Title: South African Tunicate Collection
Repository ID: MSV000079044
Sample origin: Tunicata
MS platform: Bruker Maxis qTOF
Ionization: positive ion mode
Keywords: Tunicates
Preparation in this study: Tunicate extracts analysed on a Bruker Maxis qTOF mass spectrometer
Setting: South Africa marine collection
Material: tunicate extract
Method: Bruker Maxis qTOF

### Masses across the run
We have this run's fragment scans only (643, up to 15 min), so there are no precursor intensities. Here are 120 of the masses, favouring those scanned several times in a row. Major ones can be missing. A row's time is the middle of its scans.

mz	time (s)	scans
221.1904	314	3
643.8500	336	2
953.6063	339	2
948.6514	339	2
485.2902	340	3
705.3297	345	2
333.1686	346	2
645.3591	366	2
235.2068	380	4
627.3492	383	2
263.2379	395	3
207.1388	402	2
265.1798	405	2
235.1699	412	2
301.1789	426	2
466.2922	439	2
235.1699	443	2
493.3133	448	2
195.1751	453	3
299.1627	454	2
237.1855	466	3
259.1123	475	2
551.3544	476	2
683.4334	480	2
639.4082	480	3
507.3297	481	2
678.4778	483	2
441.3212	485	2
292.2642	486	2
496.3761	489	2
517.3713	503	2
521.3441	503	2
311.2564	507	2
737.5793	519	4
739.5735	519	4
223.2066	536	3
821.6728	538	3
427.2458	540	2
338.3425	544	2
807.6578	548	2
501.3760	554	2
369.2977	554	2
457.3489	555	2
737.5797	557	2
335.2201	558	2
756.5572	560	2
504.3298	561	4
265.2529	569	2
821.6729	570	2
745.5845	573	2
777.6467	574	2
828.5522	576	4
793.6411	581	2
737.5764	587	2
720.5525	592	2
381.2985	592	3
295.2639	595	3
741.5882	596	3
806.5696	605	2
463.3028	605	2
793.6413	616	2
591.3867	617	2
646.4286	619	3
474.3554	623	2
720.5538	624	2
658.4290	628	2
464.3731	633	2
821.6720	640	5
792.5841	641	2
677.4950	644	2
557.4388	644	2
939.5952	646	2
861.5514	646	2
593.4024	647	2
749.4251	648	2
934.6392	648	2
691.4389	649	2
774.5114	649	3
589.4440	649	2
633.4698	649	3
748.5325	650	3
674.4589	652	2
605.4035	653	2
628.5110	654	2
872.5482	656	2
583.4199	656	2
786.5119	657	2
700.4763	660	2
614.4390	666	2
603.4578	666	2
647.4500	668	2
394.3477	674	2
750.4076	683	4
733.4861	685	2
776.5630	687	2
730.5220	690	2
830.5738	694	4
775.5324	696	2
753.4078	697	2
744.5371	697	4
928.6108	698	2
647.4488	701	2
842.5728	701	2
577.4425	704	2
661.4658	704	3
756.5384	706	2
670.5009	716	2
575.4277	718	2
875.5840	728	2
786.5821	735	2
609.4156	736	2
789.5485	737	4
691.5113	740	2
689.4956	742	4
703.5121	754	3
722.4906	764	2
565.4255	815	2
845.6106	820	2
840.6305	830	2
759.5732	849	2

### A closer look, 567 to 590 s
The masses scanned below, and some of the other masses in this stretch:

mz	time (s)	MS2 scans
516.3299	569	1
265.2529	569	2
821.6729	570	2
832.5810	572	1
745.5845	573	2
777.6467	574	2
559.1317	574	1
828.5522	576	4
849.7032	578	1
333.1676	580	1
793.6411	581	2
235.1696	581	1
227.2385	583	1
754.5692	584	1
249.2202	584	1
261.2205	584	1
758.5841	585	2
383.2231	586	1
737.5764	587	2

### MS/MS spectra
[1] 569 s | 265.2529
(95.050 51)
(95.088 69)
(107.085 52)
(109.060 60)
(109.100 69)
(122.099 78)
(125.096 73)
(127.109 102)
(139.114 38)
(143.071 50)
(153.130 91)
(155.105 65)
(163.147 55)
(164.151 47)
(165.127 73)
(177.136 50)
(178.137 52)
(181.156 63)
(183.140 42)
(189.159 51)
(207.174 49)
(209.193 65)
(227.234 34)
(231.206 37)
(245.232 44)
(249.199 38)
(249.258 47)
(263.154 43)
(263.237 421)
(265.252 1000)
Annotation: Best ion formula, uncertain: C18H33O+.

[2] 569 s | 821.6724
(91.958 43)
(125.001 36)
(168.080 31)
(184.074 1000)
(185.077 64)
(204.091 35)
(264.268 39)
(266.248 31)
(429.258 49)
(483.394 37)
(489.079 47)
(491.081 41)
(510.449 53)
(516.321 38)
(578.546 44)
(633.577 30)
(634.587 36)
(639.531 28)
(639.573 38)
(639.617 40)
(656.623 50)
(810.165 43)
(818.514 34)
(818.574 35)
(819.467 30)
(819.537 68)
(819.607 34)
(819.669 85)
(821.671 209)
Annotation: Best ion formula, uncertain: C45H94N2O8P+.
Peak formulas, by exact mass:
184.074 = C5H15NO4P+
510.449 = C31H60NO4+

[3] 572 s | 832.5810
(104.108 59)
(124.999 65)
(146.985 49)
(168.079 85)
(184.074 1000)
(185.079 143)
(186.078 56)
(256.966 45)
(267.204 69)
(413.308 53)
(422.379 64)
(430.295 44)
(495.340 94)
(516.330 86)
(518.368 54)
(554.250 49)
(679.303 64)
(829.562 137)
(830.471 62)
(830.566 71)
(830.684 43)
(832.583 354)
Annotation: Likely formula C48H82NO8P ([M+H]+, ion C48H83NO8P+). Class: Glycerophospholipids.
Peak formulas, by exact mass:
104.108 = C5H14NO+
146.985 = C4H4O4P+
168.079 = C5H15NO3P+
184.074 = C5H15NO4P+
832.583 = C48H83NO8P+ precursor

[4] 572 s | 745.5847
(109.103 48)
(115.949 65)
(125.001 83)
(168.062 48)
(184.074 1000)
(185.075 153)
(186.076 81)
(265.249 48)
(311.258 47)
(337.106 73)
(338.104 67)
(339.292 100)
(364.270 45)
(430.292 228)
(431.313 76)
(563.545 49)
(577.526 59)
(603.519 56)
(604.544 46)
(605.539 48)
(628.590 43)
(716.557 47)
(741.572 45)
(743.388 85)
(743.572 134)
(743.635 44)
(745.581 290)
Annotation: Probably SM 36:2;O3, C41H81N2O7P, as [M+H]+.
Peak formulas, by exact mass:
125.001 = C2H6O4P+
184.074 = C5H15NO4P+
311.258 = C19H35O3+
430.292 = C19H45NO7P+
604.544 = C35H75NO4P+
716.557 = C40H79NO7P+ (loss of CH3N)
745.581 = C41H82N2O7P+ precursor

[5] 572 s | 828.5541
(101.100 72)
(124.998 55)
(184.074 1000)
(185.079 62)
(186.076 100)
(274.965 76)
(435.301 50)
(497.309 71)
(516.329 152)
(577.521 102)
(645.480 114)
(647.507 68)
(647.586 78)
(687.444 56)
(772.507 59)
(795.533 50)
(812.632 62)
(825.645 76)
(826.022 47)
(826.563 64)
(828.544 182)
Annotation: phosphatidylcholine; PC 40:9; C48H78NO8P; [M+H]+.
Peak formulas, by exact mass:
184.074 = C5H15NO4P+
186.076 = C8H12NO4+
435.301 = C26H44O3P+
577.521 = C37H69O4+
687.444 = C40H64O7P+

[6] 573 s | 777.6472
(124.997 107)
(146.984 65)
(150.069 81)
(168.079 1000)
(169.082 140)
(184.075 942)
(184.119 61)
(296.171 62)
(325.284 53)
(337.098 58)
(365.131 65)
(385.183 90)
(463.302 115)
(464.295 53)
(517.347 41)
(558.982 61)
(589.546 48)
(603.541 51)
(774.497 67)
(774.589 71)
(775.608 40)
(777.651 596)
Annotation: Tentatively the lipid PC O-35:1 (C43H86NO7P, [M+NH4]+). This scan alone may not settle the call.
Peak formulas, by exact mass:
124.997 = C4HN2O3+
146.984 = C4H4O4P+
168.079 = C5H15NO3P+
325.284 = C19H37N2O2+
589.546 = C34H74N2O3P+
777.651 = C43H90N2O7P+ precursor

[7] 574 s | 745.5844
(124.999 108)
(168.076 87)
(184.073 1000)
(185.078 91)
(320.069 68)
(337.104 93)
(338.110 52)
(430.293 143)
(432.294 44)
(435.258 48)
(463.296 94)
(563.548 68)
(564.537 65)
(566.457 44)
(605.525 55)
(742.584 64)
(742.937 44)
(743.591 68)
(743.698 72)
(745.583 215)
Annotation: Probably SM 36:2;O3, C41H81N2O7P, as [M+H]+.
Peak formulas, by exact mass:
184.073 = C5H15NO4P+
430.293 = C19H45NO7P+
463.296 = C22H44N2O6P+
564.537 = C36H70NO3+
566.457 = C30H65NO6P+
745.583 = C41H82N2O7P+ precursor

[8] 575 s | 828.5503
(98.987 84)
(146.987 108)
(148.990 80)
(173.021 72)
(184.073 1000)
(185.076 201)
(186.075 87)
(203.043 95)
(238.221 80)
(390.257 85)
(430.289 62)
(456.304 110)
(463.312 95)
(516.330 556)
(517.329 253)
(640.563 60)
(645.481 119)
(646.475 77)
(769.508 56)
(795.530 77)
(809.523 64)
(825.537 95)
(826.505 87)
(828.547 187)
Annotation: Best ion formula, uncertain: C48H79NO8P+.
Peak formulas, by exact mass:
173.021 = C3H10O6P+
184.073 = C5H15NO4P+
828.547 = C48H79NO8P+ precursor

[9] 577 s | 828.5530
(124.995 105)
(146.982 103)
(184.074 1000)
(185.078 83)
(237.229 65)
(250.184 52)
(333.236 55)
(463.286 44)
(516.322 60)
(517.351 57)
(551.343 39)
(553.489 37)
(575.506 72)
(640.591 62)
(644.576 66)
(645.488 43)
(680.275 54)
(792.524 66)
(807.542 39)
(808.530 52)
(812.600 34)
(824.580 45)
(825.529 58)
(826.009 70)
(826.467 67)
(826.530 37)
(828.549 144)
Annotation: Likely formula C48H78NO8P ([M+H]+, ion C48H79NO8P+). Class: Glycerophospholipids.
Peak formulas, by exact mass:
184.074 = C5H15NO4P+
575.506 = C37H67O4+
644.576 = C45H74NO+
828.549 = C48H79NO8P+ precursor

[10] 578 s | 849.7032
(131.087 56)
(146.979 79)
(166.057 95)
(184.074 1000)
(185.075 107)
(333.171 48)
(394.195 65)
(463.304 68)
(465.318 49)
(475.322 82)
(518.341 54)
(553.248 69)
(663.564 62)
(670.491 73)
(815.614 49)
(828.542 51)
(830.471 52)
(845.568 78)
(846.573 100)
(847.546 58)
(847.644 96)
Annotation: Probably PC 39:0, C47H94NO8P, as [M+NH4]+.
Peak formulas, by exact mass:
131.087 = C10H11+
184.074 = C5H15NO4P+

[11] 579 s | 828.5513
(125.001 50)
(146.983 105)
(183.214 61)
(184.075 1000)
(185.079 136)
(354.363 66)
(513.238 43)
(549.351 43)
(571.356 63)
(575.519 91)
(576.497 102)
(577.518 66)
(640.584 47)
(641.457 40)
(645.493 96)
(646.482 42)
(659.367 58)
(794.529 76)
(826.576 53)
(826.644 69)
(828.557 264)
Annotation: Probably PC 40:9, C48H78NO8P, as [M+H]+.
Peak formulas, by exact mass:
125.001 = C2H6O4P+
146.983 = C4H4O4P+
513.238 = C29H38O6P+
549.351 = C35H50O3P+
571.356 = C34H52O5P+
577.518 = C37H69O4+
640.584 = C46H74N+
645.493 = C43H65O4+
659.367 = C37H56O8P+
828.557 = C48H79NO8P+ precursor

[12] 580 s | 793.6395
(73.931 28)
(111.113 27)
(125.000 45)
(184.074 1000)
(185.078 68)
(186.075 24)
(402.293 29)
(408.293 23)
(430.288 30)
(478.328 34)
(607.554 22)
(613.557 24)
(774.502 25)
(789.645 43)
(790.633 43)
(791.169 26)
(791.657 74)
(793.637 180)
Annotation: Likely formula C43H86NO8P ([M+NH4]+, ion C43H90N2O8P+). Class: Glycerophospholipids.
Peak formulas, by exact mass:
125.000 = C2H6O4P+
184.074 = C5H15NO4P+
793.637 = C43H90N2O8P+ precursor

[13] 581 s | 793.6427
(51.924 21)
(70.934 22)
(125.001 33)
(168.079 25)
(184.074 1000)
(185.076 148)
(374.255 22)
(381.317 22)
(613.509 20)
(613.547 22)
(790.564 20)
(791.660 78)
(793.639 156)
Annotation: Likely formula C43H86NO8P ([M+NH4]+, ion C43H90N2O8P+). Class: Glycerophospholipids.
Peak formulas, by exact mass:
184.074 = C5H15NO4P+
793.639 = C43H90N2O8P+ precursor

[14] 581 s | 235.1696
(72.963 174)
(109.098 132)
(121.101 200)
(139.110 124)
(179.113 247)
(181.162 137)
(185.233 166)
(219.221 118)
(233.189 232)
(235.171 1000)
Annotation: Ion formula C15H23O2+; adduct and structure open. This scan alone may not settle the call.

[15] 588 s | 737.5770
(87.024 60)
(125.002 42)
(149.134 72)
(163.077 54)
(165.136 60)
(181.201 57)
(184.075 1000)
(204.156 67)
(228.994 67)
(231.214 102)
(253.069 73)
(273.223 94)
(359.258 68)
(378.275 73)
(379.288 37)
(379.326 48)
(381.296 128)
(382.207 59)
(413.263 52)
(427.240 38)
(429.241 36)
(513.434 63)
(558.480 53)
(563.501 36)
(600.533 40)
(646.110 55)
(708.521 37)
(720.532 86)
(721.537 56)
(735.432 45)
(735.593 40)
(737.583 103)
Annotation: Tentatively the lipid PC 31:0 (C39H78NO8P, [M+NH4]+).
Peak formulas, by exact mass:
273.223 = C19H29O+
359.258 = C23H35O3+
378.275 = C19H41NO4P+
737.583 = C39H82N2O8P+ precursor

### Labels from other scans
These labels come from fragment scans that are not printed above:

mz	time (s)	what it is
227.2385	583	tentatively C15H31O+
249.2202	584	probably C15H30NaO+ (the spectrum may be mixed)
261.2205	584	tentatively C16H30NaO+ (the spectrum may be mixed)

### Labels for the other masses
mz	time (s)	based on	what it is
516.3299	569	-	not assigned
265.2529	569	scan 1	tentatively C18H33O+
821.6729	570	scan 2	tentatively C45H94N2O8P+
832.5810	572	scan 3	probably C48H82NO8P [M+H]+
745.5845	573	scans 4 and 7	likely SM 36:2;O3, C41H81N2O7P [M+H]+
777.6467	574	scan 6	tentatively PC O-35:1, C43H86NO7P [M+NH4]+
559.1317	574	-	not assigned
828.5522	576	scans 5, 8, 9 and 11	PC 40:9, C48H78NO8P [M+H]+
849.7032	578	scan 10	likely PC 39:0, C47H94NO8P [M+NH4]+
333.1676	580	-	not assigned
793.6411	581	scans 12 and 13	probably C43H86NO8P [M+NH4]+
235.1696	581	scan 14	probably C15H23O2+
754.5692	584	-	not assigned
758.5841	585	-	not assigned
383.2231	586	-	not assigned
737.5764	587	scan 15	tentatively PC 31:0, C39H78NO8P [M+NH4]+